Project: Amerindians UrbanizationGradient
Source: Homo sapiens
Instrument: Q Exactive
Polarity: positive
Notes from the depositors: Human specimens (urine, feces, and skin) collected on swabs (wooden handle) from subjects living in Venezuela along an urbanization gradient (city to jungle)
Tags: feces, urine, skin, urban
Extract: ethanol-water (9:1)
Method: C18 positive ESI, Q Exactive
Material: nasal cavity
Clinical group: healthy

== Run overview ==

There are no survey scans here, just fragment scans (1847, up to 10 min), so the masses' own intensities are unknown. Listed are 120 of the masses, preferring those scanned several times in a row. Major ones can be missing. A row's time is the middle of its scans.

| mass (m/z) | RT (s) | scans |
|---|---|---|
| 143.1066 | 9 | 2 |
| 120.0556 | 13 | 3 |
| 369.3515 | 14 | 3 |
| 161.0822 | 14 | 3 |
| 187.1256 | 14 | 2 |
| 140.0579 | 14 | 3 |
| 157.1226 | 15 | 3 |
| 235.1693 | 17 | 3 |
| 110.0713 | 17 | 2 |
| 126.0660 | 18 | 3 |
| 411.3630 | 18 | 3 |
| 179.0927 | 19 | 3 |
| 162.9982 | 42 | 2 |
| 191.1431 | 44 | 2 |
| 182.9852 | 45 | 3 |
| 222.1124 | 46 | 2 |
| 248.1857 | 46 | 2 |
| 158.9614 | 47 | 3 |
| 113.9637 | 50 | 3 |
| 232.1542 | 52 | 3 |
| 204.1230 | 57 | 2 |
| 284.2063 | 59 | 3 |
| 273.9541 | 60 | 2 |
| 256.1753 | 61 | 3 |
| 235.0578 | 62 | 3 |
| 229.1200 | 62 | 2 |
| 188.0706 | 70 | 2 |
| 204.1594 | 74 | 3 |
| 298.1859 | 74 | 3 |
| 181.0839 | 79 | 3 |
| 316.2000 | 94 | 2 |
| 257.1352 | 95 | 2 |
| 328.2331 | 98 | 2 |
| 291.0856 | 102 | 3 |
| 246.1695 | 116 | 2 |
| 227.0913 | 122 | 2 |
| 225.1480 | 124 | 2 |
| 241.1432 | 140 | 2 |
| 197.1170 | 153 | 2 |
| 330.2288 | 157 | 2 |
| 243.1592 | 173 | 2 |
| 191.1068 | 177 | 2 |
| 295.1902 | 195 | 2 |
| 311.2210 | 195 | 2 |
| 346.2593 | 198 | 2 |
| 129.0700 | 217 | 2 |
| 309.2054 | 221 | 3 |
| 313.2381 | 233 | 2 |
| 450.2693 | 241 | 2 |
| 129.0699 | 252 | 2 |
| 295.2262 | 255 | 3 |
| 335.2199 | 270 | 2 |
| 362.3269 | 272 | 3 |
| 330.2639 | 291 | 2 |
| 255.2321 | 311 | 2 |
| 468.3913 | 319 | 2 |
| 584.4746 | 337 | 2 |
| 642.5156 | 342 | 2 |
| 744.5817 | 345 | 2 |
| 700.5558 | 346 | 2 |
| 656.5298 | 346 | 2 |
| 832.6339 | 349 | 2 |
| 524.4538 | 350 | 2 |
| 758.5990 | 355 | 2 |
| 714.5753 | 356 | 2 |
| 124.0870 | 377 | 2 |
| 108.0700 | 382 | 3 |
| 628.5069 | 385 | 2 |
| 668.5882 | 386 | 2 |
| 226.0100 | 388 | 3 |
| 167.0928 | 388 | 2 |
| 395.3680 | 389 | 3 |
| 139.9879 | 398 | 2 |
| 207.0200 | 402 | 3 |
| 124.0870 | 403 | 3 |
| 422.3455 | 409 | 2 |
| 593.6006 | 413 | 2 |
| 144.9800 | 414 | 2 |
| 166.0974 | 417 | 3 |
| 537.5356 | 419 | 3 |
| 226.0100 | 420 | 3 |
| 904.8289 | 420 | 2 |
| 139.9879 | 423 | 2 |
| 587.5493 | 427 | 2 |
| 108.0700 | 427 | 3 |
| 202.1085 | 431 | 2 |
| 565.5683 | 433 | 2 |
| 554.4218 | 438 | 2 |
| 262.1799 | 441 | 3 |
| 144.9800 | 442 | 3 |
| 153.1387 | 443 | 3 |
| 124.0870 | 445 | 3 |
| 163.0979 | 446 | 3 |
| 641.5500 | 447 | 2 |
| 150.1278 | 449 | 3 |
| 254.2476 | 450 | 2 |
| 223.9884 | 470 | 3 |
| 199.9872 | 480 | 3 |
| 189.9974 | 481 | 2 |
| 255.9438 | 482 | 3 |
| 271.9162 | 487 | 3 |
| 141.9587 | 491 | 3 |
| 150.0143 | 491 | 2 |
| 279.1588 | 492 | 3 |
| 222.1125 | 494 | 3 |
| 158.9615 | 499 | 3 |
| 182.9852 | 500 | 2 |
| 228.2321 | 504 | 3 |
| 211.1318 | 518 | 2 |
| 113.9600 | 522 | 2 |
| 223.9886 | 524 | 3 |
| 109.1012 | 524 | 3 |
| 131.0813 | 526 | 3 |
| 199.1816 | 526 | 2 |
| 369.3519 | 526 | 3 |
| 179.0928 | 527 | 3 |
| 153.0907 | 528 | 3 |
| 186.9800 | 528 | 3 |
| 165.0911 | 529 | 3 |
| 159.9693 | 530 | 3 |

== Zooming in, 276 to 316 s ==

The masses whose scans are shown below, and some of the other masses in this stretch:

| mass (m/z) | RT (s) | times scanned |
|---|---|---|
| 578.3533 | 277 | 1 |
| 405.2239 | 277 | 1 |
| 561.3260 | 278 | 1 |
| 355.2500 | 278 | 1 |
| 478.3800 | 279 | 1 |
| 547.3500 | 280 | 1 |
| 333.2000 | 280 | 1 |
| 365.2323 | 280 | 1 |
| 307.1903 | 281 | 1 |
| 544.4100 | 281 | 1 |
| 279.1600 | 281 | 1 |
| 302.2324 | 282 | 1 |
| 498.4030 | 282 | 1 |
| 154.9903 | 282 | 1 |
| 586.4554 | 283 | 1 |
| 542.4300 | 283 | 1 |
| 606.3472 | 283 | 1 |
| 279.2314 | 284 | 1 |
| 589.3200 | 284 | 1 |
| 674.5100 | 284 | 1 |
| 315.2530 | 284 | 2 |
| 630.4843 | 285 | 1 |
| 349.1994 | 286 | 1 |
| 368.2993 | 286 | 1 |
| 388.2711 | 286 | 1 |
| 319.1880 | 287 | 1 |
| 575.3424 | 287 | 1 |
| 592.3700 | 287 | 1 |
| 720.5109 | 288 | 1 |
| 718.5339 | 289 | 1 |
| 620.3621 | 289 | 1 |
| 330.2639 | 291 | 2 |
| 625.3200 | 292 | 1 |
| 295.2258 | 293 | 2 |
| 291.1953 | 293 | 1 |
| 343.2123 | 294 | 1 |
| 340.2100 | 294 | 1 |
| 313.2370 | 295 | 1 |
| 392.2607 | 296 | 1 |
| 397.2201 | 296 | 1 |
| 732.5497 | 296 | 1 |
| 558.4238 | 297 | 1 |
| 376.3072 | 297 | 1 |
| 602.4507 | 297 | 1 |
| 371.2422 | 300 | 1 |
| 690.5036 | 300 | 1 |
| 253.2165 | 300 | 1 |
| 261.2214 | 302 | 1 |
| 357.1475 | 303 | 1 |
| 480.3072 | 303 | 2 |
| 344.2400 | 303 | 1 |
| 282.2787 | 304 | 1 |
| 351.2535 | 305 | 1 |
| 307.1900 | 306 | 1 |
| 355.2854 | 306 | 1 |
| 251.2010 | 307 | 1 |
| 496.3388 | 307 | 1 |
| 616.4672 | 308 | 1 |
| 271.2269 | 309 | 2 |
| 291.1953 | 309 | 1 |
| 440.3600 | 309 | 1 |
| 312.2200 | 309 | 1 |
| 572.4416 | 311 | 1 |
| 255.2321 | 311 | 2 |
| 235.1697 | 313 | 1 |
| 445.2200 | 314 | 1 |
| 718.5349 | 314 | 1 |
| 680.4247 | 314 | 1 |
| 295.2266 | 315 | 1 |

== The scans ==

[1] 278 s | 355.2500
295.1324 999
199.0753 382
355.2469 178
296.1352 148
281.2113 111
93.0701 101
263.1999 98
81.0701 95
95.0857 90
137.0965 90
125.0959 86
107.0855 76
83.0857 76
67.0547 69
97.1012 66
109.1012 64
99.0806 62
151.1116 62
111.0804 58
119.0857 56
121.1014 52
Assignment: Best ion formula, uncertain: C20H35O5+. This scan alone may not settle the call. Much of the strong signal is not assigned to this ion.

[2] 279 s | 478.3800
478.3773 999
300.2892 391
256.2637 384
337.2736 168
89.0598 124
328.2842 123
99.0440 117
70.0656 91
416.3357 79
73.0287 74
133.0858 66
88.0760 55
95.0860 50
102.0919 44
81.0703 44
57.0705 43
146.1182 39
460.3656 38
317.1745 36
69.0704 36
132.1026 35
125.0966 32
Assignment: Fragments with one fitting formula: 146.1182 C7H16NO2+, 132.1026 C6H14NO2+, 125.0966 C8H13O+, 102.0919 C5H12NO+, 95.0860 C7H11+, 89.0598 C4H9O2+, 88.0760 C4H10NO+, 81.0703 C6H9+, 73.0287 C3H5O2+, 70.0656 C4H8N+, 69.0704 C5H9+, 57.0705 C4H9+.

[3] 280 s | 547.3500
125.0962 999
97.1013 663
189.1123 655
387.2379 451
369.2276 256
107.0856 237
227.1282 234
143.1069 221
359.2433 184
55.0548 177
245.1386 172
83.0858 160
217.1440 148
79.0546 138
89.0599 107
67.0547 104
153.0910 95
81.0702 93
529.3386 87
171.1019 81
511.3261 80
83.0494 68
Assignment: Ion C28H51O10+, likely [M+H]+ of C28H50O10; structure open.
Peak assignments: m/z 55.0548 C4H7+ | m/z 67.0547 C5H7+ | m/z 79.0546 C6H7+ | m/z 81.0702 C6H9+ | m/z 83.0494 C5H7O+ | m/z 83.0858 C6H11+ | m/z 89.0599 C4H9O2+ | m/z 97.1013 C7H13+ | m/z 107.0856 C8H11+ | m/z 125.0962 C8H13O+ | m/z 143.1069 C8H15O2+ | m/z 153.0910 C9H13O2+ | m/z 171.1019 C9H15O3+ | m/z 189.1123 C9H17O4+ | m/z 217.1440 C11H21O4+ | m/z 227.1282 C12H19O4+ | m/z 245.1386 C12H21O5+ | m/z 359.2433 C19H35O6+ loss of C9H16O4 | m/z 369.2276 C20H33O6+ loss of C8H18O4 | m/z 387.2379 C20H35O7+ loss of C8H16O3 | m/z 511.3261 C28H47O8+ loss of 2 H2O | m/z 529.3386 C28H49O9+ loss of H2O

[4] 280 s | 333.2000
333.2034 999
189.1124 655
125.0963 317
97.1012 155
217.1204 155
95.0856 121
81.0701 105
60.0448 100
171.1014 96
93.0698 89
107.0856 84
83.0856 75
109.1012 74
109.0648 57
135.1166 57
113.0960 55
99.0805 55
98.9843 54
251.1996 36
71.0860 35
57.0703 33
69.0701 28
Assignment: Fragments with one fitting formula: 135.1166 C10H15+, 109.1012 C8H13+, 107.0856 C8H11+, 97.1012 C7H13+, 95.0856 C7H11+, 93.0698 C7H9+, 83.0856 C6H11+, 81.0701 C6H9+, 71.0860 C5H11+, 60.0448 C2H6NO+, 57.0703 C4H9+.

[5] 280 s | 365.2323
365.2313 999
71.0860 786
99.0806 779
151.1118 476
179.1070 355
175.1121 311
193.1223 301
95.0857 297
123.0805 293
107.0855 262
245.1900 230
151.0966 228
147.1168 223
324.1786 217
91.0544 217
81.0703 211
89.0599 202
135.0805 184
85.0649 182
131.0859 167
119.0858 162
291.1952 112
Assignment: Ion formula C21H33O5+; adduct and structure open. This scan alone may not settle the call.
Peak assignments: m/z 71.0860 C5H11+ | m/z 81.0703 C6H9+ | m/z 85.0649 C5H9O+ | m/z 91.0544 C7H7+ | m/z 95.0857 C7H11+ | m/z 99.0806 C6H11O+ | m/z 107.0855 C8H11+ | m/z 119.0858 C9H11+ | m/z 123.0805 C8H11O+ | m/z 131.0859 C10H11+ | m/z 135.0805 C9H11O+ | m/z 147.1168 C11H15+ | m/z 151.0966 C6H15O4+ | m/z 151.1118 C10H15O+ | m/z 175.1121 C12H15O+ loss of C9H18O4 | m/z 179.1070 C11H15O2+ loss of C10H18O3 | m/z 193.1223 C12H17O2+ loss of C9H16O3 | m/z 245.1900 C17H25O+ loss of C4H8O4 | m/z 291.1952 C18H27O3+ loss of C3H6O2 | m/z 365.2313 C21H33O5+ precursor

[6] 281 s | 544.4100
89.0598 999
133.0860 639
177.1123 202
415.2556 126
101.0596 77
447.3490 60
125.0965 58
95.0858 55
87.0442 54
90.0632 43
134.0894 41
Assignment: Fragments with one fitting formula: 125.0965 C8H13O+, 95.0858 C7H11+, 89.0598 C4H9O2+, 87.0442 C4H7O2+.

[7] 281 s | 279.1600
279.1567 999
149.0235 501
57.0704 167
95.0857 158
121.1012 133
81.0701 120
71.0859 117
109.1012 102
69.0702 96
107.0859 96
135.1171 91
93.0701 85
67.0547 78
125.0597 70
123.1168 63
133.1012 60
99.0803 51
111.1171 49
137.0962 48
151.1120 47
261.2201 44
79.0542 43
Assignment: Losses from the precursor: C6H10O4 to 133.1012. Formula candidates: C16H23O4+ 0.83. Top candidate: [M+H]+ of C16H22O4. If C16H23O4+: fragment formulas: 151.1120 C10H15O+, 149.0235 C8H5O3+, 137.0962 C9H13O+, 135.1171 C10H15+, 133.1012 C10H13+, 125.0597 C7H9O2+, 123.1168 C9H15+, 121.1012 C9H13+, 111.1171 C8H15+, 109.1012 C8H13+, 107.0859 C8H11+, 99.0803 C6H11O+, 95.0857 C7H11+, 93.0701 C7H9+, 81.0701 C6H9+, 79.0542 C6H7+, 71.0859 C5H11+, 69.0702 C5H9+, 67.0547 C5H7+, 57.0704 C4H9+. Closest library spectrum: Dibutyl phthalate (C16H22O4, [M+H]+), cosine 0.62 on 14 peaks; too weak to name it.

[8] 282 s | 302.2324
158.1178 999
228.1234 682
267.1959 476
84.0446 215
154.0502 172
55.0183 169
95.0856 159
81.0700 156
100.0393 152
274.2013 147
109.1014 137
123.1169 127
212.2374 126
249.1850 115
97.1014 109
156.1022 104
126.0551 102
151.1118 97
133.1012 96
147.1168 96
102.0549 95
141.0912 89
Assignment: Best ion formula, uncertain: C16H32NO4+.
Peak assignments: m/z 55.0183 C3H3O+ | m/z 81.0700 C6H9+ | m/z 95.0856 C7H11+ | m/z 97.1014 C7H13+ | m/z 109.1014 C8H13+ loss of C8H19NO4 | m/z 123.1169 C9H15+ loss of C7H17NO4 | m/z 133.1012 C10H13+ | m/z 141.0912 C8H13O2+ loss of C8H19NO2 | m/z 147.1168 C11H15+ | m/z 151.1118 C10H15O+ | m/z 156.1022 C8H14NO2+ loss of C8H18O2 | m/z 158.1178 C8H16NO2+ loss of C8H16O2 | m/z 212.2374 C14H30N+ loss of C2H2O4 | m/z 249.1850 C16H25O2+ loss of 2 H2O + NH3 | m/z 267.1959 C16H27O3+ loss of H2O + NH3 | m/z 274.2013 C14H28NO4+ loss of C2H4

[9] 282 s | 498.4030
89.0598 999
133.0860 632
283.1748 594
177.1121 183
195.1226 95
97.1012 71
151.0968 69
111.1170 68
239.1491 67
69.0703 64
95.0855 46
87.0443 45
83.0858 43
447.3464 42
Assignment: Best ion formula, uncertain: C25H56NO8+.
Chance of each structure for C25H52O8 [M+NH4]+: OCCCCCCCCCCCCCOCCOCCOCCOCCOCCOCCO (in silico), p=9% | CCCCCCCCCCCC(O)COCCOCCOCCOCCOCCOCCO (in silico), p=3% | something else, p=88%
Peak assignments: m/z 69.0703 C5H9+ | m/z 83.0858 C6H11+ | m/z 87.0443 C4H7O2+ | m/z 89.0598 C4H9O2+ | m/z 95.0855 C7H11+ | m/z 97.1012 C7H13+ | m/z 111.1170 C8H15+ | m/z 133.0860 C6H13O3+ | m/z 151.0968 C6H15O4+ | m/z 177.1121 C8H17O4+ | m/z 195.1226 C8H19O5+ | m/z 239.1491 C10H23O6+ | m/z 283.1748 C12H27O7+

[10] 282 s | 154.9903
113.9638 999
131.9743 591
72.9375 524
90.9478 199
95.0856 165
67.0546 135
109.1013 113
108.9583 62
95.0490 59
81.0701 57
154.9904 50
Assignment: Reads as inorganic or metal-containing ion.

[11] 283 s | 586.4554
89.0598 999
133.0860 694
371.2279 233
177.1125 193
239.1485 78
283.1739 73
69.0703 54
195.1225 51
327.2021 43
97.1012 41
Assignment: Best ion formula, uncertain: C29H64NO10+. This scan alone may not settle the call.
Peak assignments: m/z 69.0703 C5H9+ | m/z 89.0598 C4H9O2+ | m/z 97.1012 C7H13+ | m/z 133.0860 C6H13O3+ | m/z 177.1125 C8H17O4+ | m/z 195.1225 C8H19O5+ | m/z 239.1485 C10H23O6+ | m/z 283.1739 C12H27O7+ | m/z 327.2021 C14H31O8+ | m/z 371.2279 C16H35O9+

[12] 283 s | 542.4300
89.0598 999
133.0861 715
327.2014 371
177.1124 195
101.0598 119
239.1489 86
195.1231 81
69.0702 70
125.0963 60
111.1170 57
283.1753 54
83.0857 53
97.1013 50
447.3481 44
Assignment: Ion C27H60NO9+, likely [M+NH4]+ of C27H56O9; structure open.
Chance of each structure for C27H56O9 [M+NH4]+: CCCCCCCCCCCOCCOCCOCCOCCOCCOCCOCCOCCO, p=13% | something else, p=87%
Peak assignments: m/z 69.0702 C5H9+ | m/z 83.0857 C6H11+ | m/z 89.0598 C4H9O2+ | m/z 97.1013 C7H13+ | m/z 101.0598 C5H9O2+ | m/z 111.1170 C8H15+ | m/z 125.0963 C8H13O+ | m/z 133.0861 C6H13O3+ | m/z 177.1124 C8H17O4+ | m/z 195.1231 C8H19O5+ | m/z 239.1489 C10H23O6+ | m/z 283.1753 C12H27O7+ | m/z 327.2014 C14H31O8+

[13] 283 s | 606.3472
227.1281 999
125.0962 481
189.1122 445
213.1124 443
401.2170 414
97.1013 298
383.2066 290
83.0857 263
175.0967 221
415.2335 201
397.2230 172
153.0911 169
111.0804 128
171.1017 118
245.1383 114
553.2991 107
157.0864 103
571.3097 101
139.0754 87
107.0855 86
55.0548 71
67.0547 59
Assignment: Best ion formula, uncertain: C29H52NO12+.
Peak assignments: m/z 55.0548 C4H7+ | m/z 67.0547 C5H7+ | m/z 83.0857 C6H11+ | m/z 97.1013 C7H13+ | m/z 107.0855 C8H11+ | m/z 111.0804 C7H11O+ | m/z 125.0962 C8H13O+ | m/z 139.0754 C8H11O2+ | m/z 153.0911 C9H13O2+ | m/z 157.0864 C8H13O3+ | m/z 171.1017 C9H15O3+ | m/z 175.0967 C8H15O4+ | m/z 189.1122 C9H17O4+ | m/z 213.1124 C11H17O4+ | m/z 227.1281 C12H19O4+ | m/z 245.1383 C12H21O5+ | m/z 383.2066 C20H31O7+ | m/z 397.2230 C21H33O7+ | m/z 401.2170 C20H33O8+ | m/z 415.2335 C21H35O8+ loss of C8H17NO4 | m/z 553.2991 C29H45O10+ loss of 2 H2O + NH3 | m/z 571.3097 C29H47O11+ loss of H2O + NH3

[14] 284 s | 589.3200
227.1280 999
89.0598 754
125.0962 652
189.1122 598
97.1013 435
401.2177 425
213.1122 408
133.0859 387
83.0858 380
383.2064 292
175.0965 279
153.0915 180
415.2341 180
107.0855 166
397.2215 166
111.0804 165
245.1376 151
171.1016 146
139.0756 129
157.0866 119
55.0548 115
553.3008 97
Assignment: Best ion formula, uncertain: C29H49O12+.
Peak assignments: m/z 55.0548 C4H7+ | m/z 83.0858 C6H11+ | m/z 89.0598 C4H9O2+ | m/z 97.1013 C7H13+ | m/z 107.0855 C8H11+ | m/z 111.0804 C7H11O+ | m/z 125.0962 C8H13O+ | m/z 133.0859 C6H13O3+ | m/z 139.0756 C8H11O2+ | m/z 153.0915 C9H13O2+ | m/z 157.0866 C8H13O3+ | m/z 171.1016 C9H15O3+ | m/z 175.0965 C8H15O4+ | m/z 189.1122 C9H17O4+ | m/z 213.1122 C11H17O4+ | m/z 227.1280 C12H19O4+ | m/z 245.1376 C12H21O5+ | m/z 383.2064 C20H31O7+ | m/z 397.2215 C21H33O7+ loss of C8H16O5 | m/z 401.2177 C20H33O8+ loss of C9H16O4 | m/z 415.2341 C21H35O8+ loss of C8H14O4 | m/z 553.3008 C29H45O10+ loss of 2 H2O

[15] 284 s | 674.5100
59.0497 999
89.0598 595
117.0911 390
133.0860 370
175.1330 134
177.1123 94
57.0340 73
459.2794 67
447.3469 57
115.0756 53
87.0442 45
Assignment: Likely PPG (11), CC(O)COC(C)COC(C)COC(C)COC(C)COC(C)COC(C)COC(C)COC(C)COC(C)COC(C)CO (C33H68O12, [M+NH4]+).
Chance of each structure for C33H68O12 [M+NH4]+: PPG (11), CC(O)COC(C)COC(C)COC(C)COC(C)COC(C)COC(C)COC(C)COC(C)COC(C)COC(C)CO, p=88% | something else, p=12%
Peak assignments: m/z 57.0340 C3H5O+ | m/z 59.0497 C3H7O+ | m/z 87.0442 C4H7O2+ | m/z 89.0598 C4H9O2+ from *COC(C)CO | m/z 115.0756 C6H11O2+ | m/z 117.0911 C6H13O2+ | m/z 133.0860 C6H13O3+ | m/z 175.1330 C9H19O3+ | m/z 177.1123 C8H17O4+ | m/z 459.2794 C20H43O11+

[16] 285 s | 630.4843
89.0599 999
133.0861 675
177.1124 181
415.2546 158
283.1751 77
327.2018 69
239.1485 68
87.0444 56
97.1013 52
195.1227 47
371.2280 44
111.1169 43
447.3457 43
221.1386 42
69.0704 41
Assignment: Fragments with one fitting formula: 97.1013 C7H13+, 89.0599 C4H9O2+, 87.0444 C4H7O2+.

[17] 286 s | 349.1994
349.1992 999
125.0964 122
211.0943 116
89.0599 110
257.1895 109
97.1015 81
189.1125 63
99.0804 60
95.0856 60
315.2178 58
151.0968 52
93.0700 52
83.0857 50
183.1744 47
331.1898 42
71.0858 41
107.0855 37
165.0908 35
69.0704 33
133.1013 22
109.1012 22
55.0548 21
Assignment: Best ion formula, uncertain: C20H29O5+. This scan alone may not settle the call.
Peak assignments: m/z 55.0548 C4H7+ | m/z 69.0704 C5H9+ | m/z 71.0858 C5H11+ | m/z 83.0857 C6H11+ | m/z 93.0700 C7H9+ | m/z 95.0856 C7H11+ | m/z 97.1015 C7H13+ | m/z 99.0804 C6H11O+ | m/z 107.0855 C8H11+ | m/z 109.1012 C8H13+ | m/z 125.0964 C8H13O+ | m/z 133.1013 C10H13+ | m/z 151.0968 C6H15O4+ loss of C14H14O | m/z 165.0908 C10H13O2+ loss of C10H16O3 | m/z 183.1744 C12H23O+ loss of C8H6O4 | m/z 189.1125 C9H17O4+ loss of C11H12O | m/z 257.1895 C18H25O+ loss of C2H4O4 | m/z 331.1898 C20H27O4+ loss of H2O | m/z 349.1992 C20H29O5+ precursor

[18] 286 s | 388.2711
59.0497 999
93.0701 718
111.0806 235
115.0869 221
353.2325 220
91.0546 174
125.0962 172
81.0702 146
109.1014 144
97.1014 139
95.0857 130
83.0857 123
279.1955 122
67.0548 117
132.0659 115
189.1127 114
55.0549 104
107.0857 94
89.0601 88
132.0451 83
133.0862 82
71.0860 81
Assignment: Ion C20H38NO6+, likely [M+NH4]+ of C20H34O6; structure open.
Peak assignments: m/z 55.0549 C4H7+ | m/z 59.0497 C3H7O+ | m/z 67.0548 C5H7+ | m/z 71.0860 C5H11+ | m/z 81.0702 C6H9+ | m/z 83.0857 C6H11+ | m/z 89.0601 C4H9O2+ | m/z 91.0546 C7H7+ | m/z 93.0701 C7H9+ | m/z 95.0857 C7H11+ | m/z 97.1014 C7H13+ | m/z 107.0857 C8H11+ | m/z 109.1014 C8H13+ | m/z 111.0806 C7H11O+ | m/z 125.0962 C8H13O+ | m/z 133.0862 C6H13O3+ | m/z 189.1127 C9H17O4+ loss of C11H21NO2 | m/z 279.1955 C17H27O3+ | m/z 353.2325 C20H33O5+ loss of H2O + NH3

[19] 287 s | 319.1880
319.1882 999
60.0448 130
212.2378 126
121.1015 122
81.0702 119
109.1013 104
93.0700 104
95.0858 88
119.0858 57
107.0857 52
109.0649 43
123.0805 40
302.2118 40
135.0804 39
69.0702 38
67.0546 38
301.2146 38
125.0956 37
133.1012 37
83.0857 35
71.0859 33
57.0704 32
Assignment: Ion C17H28NaO4+, likely [M+Na]+ of C17H28O4; structure open.
Peak assignments: m/z 57.0704 C4H9+ | m/z 67.0546 C5H7+ | m/z 69.0702 C5H9+ | m/z 71.0859 C5H11+ | m/z 81.0702 C6H9+ | m/z 83.0857 C6H11+ | m/z 93.0700 C7H9+ | m/z 95.0858 C7H11+ | m/z 107.0857 C8H11+ | m/z 109.0649 C7H9O+ | m/z 109.1013 C8H13+ | m/z 119.0858 C9H11+ | m/z 121.1015 C9H13+ loss of C8H15NaO4 | m/z 123.0805 C8H11O+ loss of C9H17NaO3 | m/z 125.0956 C8H13O+ loss of C9H15NaO3 | m/z 133.1012 C10H13+ loss of C7H15NaO4 | m/z 135.0804 C9H11O+ loss of C8H17NaO3 | m/z 319.1882 C17H28NaO4+ precursor

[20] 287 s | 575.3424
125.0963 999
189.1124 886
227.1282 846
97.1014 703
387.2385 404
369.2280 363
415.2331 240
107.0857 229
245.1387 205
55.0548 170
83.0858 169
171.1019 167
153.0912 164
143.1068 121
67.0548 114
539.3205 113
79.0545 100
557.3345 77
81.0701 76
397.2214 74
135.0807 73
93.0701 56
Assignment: Best ion formula, uncertain: C29H51O11+.
Peak assignments: m/z 55.0548 C4H7+ | m/z 67.0548 C5H7+ | m/z 79.0545 C6H7+ | m/z 81.0701 C6H9+ | m/z 83.0858 C6H11+ | m/z 93.0701 C7H9+ | m/z 97.1014 C7H13+ | m/z 107.0857 C8H11+ | m/z 125.0963 C8H13O+ | m/z 135.0807 C9H11O+ | m/z 143.1068 C8H15O2+ | m/z 153.0912 C9H13O2+ | m/z 171.1019 C9H15O3+ | m/z 189.1124 C9H17O4+ | m/z 227.1282 C12H19O4+ | m/z 245.1387 C12H21O5+ | m/z 369.2280 C20H33O6+ | m/z 387.2385 C20H35O7+ loss of C9H16O4 | m/z 397.2214 C21H33O7+ loss of C8H18O4 | m/z 415.2331 C21H35O8+ loss of C8H16O3 | m/z 539.3205 C29H47O9+ loss of 2 H2O | m/z 557.3345 C29H49O10+ loss of H2O

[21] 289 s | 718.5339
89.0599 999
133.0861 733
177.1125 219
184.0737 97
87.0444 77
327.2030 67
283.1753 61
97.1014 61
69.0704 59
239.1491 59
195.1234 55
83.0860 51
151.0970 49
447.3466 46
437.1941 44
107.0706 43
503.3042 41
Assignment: Ion C35H76NO13+, likely [M+NH4]+ of C35H72O13; structure open.
Chance of each structure for C35H72O13 [M+NH4]+: CCCCCCCCCCCOCCOCCOCCOCCOCCOCCOCCOCCOCCOCCOCCOCCO, p=49% | something else, p=51%
Peak assignments: m/z 69.0704 C5H9+ | m/z 83.0860 C6H11+ | m/z 87.0444 C4H7O2+ | m/z 89.0599 C4H9O2+ | m/z 97.1014 C7H13+ | m/z 107.0706 C4H11O3+ | m/z 133.0861 C6H13O3+ | m/z 151.0970 C6H15O4+ | m/z 177.1125 C8H17O4+ | m/z 195.1234 C8H19O5+ | m/z 239.1491 C10H23O6+ | m/z 283.1753 C12H27O7+ | m/z 327.2030 C14H31O8+ | m/z 503.3042 C22H47O12+

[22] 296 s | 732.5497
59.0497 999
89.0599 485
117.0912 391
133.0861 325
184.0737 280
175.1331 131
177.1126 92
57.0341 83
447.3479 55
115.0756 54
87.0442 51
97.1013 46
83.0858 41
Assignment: Likely PPG (12), CC(O)COC(C)COC(C)COC(C)COC(C)COC(C)COC(C)COC(C)COC(C)COC(C)COC(C)COC(C)CO (C36H74O13, [M+NH4]+). Class: Organooxygen compounds.
Chance of each structure for C36H74O13 [M+NH4]+: PPG (12), CC(O)COC(C)COC(C)COC(C)COC(C)COC(C)COC(C)COC(C)COC(C)COC(C)COC(C)COC(C)CO, p=86% | something else, p=14%
Peak assignments: m/z 57.0341 C3H5O+ | m/z 59.0497 C3H7O+ | m/z 83.0858 C6H11+ | m/z 87.0442 C4H7O2+ | m/z 89.0599 C4H9O2+ from *COC(C)CO | m/z 97.1013 C7H13+ | m/z 115.0756 C6H11O2+ | m/z 117.0912 C6H13O2+ | m/z 133.0861 C6H13O3+ | m/z 175.1331 C9H19O3+ | m/z 177.1126 C8H17O4+

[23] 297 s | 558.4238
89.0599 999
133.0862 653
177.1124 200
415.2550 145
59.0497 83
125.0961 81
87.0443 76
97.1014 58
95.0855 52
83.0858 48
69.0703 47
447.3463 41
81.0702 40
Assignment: Tentatively CCCCCCCCCOCCOCCOCCOCCOCCOCCOCCOCCOCCO (C27H56O10, [M+NH4]+).
Chance of each structure for C27H56O10 [M+NH4]+: CCCCCCCCCOCCOCCOCCOCCOCCOCCOCCOCCOCCO, p=64% | something else, p=36%
Peak assignments: m/z 59.0497 C3H7O+ | m/z 69.0703 C5H9+ | m/z 81.0702 C6H9+ | m/z 83.0858 C6H11+ | m/z 87.0443 C4H7O2+ | m/z 89.0599 C4H9O2+ | m/z 95.0855 C7H11+ | m/z 97.1014 C7H13+ | m/z 125.0961 C8H13O+ | m/z 133.0862 C6H13O3+ | m/z 177.1124 C8H17O4+ | m/z 415.2550 C18H39O10+ loss of C9H21N

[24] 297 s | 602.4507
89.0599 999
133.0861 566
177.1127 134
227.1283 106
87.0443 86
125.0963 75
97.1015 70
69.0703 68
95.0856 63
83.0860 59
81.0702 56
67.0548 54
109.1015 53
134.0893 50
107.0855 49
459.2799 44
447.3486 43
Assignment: Ion C29H64NO11+, likely [M+NH4]+ of C29H60O11; structure open.
Chance of each structure for C29H60O11 [M+NH4]+: CCCCCCCCCCCCC(OO)OCCOCCOCCOCCOCCOCCOCCOCCO, p=17% | OCCCCCCCCCCCOCCOCCOCCOCCOCCOCCOCCOCCOCCO (in silico), p=12% | CCCCCCCCCC(O)COCCOCCOCCOCCOCCOCCOCCOCCOCCO, p=7% | something else, p=64%
Peak assignments: m/z 67.0548 C5H7+ | m/z 69.0703 C5H9+ | m/z 81.0702 C6H9+ | m/z 83.0860 C6H11+ | m/z 87.0443 C4H7O2+ | m/z 89.0599 C4H9O2+ | m/z 95.0856 C7H11+ | m/z 97.1015 C7H13+ | m/z 107.0855 C8H11+ | m/z 109.1015 C8H13+ | m/z 125.0963 C8H13O+ | m/z 133.0861 C6H13O3+ | m/z 177.1127 C8H17O4+ | m/z 227.1283 C12H19O4+ | m/z 459.2799 C20H43O11+ loss of C9H21N

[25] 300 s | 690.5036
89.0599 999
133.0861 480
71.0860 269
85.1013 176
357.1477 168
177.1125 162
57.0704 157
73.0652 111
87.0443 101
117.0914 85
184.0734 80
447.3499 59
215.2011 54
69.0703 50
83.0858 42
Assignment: Tentatively CCCCCCCCCOCCOCCOCCOCCOCCOCCOCCOCCOCCOCCOCCOCCO (C33H68O13, [M+NH4]+).
Chance of each structure for C33H68O13 [M+NH4]+: CCCCCCCCCOCCOCCOCCOCCOCCOCCOCCOCCOCCOCCOCCOCCO, p=52% | something else, p=48%
Peak assignments: m/z 57.0704 C4H9+ | m/z 69.0703 C5H9+ | m/z 71.0860 C5H11+ | m/z 73.0652 C4H9O+ | m/z 83.0858 C6H11+ | m/z 85.1013 C6H13+ | m/z 87.0443 C4H7O2+ | m/z 89.0599 C4H9O2+ | m/z 117.0914 C6H13O2+ | m/z 133.0861 C6H13O3+ | m/z 177.1125 C8H17O4+ | m/z 215.2011 C13H27O2+

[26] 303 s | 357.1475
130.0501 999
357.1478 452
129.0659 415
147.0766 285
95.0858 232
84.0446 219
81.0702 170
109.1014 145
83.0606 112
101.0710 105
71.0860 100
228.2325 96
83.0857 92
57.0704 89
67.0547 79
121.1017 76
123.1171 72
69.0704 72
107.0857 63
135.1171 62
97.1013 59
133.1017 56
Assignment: Fragments with one fitting formula: 147.0766 C5H11N2O3+, 135.1171 C10H15+, 133.1017 C10H13+, 130.0501 C5H8NO3+, 129.0659 C5H9N2O2+, 123.1171 C9H15+, 121.1017 C9H13+, 109.1014 C8H13+, 107.0857 C8H11+, 101.0710 C4H9N2O+, 97.1013 C7H13+, 95.0858 C7H11+, 84.0446 C4H6NO+, 83.0857 C6H11+, 83.0606 C4H7N2+, 81.0702 C6H9+, 71.0860 C5H11+, 69.0704 C5H9+, 67.0547 C5H7+, 57.0704 C4H9+. Formula candidates: C16H25N2O5S+ 0.21.

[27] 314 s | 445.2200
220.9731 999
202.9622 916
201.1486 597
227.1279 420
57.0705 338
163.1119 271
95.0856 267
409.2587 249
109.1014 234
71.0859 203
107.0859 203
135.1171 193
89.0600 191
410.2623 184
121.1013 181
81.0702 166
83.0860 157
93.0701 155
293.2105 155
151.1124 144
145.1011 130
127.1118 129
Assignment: Tentatively Docusate, CCCCC(CC)COC(=O)CC(C(=O)OCC(CC)CCCC)S(=O)(=O)O or a related isomer (C20H38O7S, [M+Na]+). This scan alone may not settle the call.
Chance of each structure for C20H38O7S [M+Na]+: Docusate, CCCCC(CC)COC(=O)CC(C(=O)OCC(CC)CCCC)S(=O)(=O)O, p=31% | 1,4-di(octan-2-yloxy)-1,4-dioxobutane-2-sulfonic acid, CCCCCCC(C)OC(=O)CC(C(=O)OC(C)CCCCCC)S(=O)(=O)O, p=3% | something else, p=66%
Peak assignments: m/z 57.0705 C4H9+ | m/z 71.0859 C5H11+ | m/z 81.0702 C6H9+ | m/z 83.0860 C6H11+ | m/z 89.0600 C4H9O2+ | m/z 93.0701 C7H9+ | m/z 95.0856 C7H11+ | m/z 107.0859 C8H11+ | m/z 109.1014 C8H13+ | m/z 121.1013 C9H13+ | m/z 127.1118 C8H15O+ | m/z 135.1171 C10H15+ | m/z 145.1011 C11H13+ | m/z 151.1124 C10H15O+ | m/z 163.1119 C11H15O+ | m/z 201.1486 C11H21O3+ | m/z 202.9622 C4H4NaO6S+ | m/z 220.9731 C4H6NaO7S+ | m/z 227.1279 C12H19O4+

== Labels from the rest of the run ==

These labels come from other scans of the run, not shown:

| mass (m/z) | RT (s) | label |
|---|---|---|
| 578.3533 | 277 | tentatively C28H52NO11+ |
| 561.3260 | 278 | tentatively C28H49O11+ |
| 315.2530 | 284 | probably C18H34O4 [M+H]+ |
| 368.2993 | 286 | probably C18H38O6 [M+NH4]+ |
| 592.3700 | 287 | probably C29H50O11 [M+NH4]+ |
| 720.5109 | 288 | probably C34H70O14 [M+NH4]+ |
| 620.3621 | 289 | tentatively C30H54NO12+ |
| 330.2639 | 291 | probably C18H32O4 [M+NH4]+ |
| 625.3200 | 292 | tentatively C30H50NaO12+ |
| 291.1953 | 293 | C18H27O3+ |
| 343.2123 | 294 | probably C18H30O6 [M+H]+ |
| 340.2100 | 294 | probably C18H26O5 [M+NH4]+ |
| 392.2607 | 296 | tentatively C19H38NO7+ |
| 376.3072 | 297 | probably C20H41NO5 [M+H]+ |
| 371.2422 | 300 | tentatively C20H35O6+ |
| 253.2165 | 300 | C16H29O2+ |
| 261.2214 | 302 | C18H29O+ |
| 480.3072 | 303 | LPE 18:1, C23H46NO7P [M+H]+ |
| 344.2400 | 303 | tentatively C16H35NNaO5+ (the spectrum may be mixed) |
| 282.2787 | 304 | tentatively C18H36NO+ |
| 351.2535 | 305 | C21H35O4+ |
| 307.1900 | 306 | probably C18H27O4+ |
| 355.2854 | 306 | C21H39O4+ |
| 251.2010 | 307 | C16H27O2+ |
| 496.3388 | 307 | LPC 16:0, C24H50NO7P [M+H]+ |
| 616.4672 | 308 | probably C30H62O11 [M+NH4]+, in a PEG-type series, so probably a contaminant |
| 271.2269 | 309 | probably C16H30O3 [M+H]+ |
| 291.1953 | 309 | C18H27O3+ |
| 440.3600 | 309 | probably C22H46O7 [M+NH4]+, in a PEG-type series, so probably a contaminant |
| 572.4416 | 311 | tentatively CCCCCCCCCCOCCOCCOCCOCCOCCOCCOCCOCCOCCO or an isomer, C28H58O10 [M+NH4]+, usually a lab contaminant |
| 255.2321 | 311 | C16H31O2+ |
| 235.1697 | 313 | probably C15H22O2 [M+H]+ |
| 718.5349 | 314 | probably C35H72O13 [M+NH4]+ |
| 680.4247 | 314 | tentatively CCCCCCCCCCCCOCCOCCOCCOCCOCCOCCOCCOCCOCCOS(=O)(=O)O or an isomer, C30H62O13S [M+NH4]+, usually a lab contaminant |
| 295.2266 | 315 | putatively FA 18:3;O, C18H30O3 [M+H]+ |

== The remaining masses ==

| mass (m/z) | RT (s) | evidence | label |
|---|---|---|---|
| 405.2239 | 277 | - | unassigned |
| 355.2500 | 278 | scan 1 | tentatively C20H35O5+ (the spectrum may be mixed) |
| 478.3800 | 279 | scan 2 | unassigned |
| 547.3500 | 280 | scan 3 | probably C28H50O10 [M+H]+ |
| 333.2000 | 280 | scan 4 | unassigned |
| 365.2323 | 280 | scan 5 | probably C21H33O5+ |
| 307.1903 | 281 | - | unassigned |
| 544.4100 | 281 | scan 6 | unassigned |
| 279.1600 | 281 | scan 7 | unassigned |
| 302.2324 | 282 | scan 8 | tentatively C16H32NO4+ |
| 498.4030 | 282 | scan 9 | tentatively C25H56NO8+, in a PEG-type series, so probably a contaminant |
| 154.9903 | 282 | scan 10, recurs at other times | probably an inorganic or metal-containing ion (perhaps background, or a peak's tail) |
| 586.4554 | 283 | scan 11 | tentatively C29H64NO10+, in a PEG-type series, so probably a contaminant |
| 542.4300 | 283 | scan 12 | probably C27H56O9 [M+NH4]+, in a PEG-type series, so probably a contaminant |
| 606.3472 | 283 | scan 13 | tentatively C29H52NO12+ |
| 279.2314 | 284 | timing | probably [M+H-2H2O]+ of the molecule that gives 315.2530 (C18H34O4) |
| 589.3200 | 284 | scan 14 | tentatively C29H49O12+ |
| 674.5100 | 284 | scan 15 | likely PPG (11), C33H68O12 [M+NH4]+, usually a lab contaminant |
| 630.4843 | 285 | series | likely an ethoxylated polymer, one of a series 44.026 Da apart in neutral mass |
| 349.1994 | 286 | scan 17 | tentatively C20H29O5+ |
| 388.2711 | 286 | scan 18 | probably C20H34O6 [M+NH4]+ |
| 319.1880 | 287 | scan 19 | probably C17H28O4 [M+Na]+ |
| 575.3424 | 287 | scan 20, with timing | probably [M+H]+ of the molecule that gives 592.3700 (C29H50O11) |
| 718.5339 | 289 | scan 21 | probably C35H72O13 [M+NH4]+, in a PEG-type series, so probably a contaminant |
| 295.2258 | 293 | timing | probably [M+H-H2O]+ of the molecule that gives 330.2639 (C18H32O4) |
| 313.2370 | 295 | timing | probably [M+H]+ of the molecule that gives 330.2639 (C18H32O4) |
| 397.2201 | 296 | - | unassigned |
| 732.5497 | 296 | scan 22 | likely PPG (12), C36H74O13 [M+NH4]+, usually a lab contaminant |
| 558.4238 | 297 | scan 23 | tentatively CCCCCCCCCOCCOCCOCCOCCOCCOCCOCCOCCOCCO, C27H56O10 [M+NH4]+, usually a lab contaminant |
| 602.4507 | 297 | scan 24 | probably C29H60O11 [M+NH4]+ |
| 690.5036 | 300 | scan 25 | tentatively CCCCCCCCCOCCOCCOCCOCCOCCOCCOCCOCCOCCOCCOCCOCCO, C33H68O13 [M+NH4]+, usually a lab contaminant |
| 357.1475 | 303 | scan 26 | unassigned |
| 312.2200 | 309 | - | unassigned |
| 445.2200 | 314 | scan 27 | tentatively Docusate or an isomer, C20H38O7S [M+Na]+, usually a lab contaminant |

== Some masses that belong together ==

- At 284 s, 2 masses probably come from one molecule, C18H34O4: 315.2530 [M+H]+ and 279.2314 [M+H-2H2O]+.
- At 287 s, 2 masses probably come from one molecule, C29H50O11: 592.3700 [M+NH4]+ and 575.3424 [M+H]+.
- At 291 s, 3 masses probably come from one molecule, C18H32O4: 330.2639 [M+NH4]+, 313.2370 [M+H]+ and 295.2258 [M+H-H2O]+.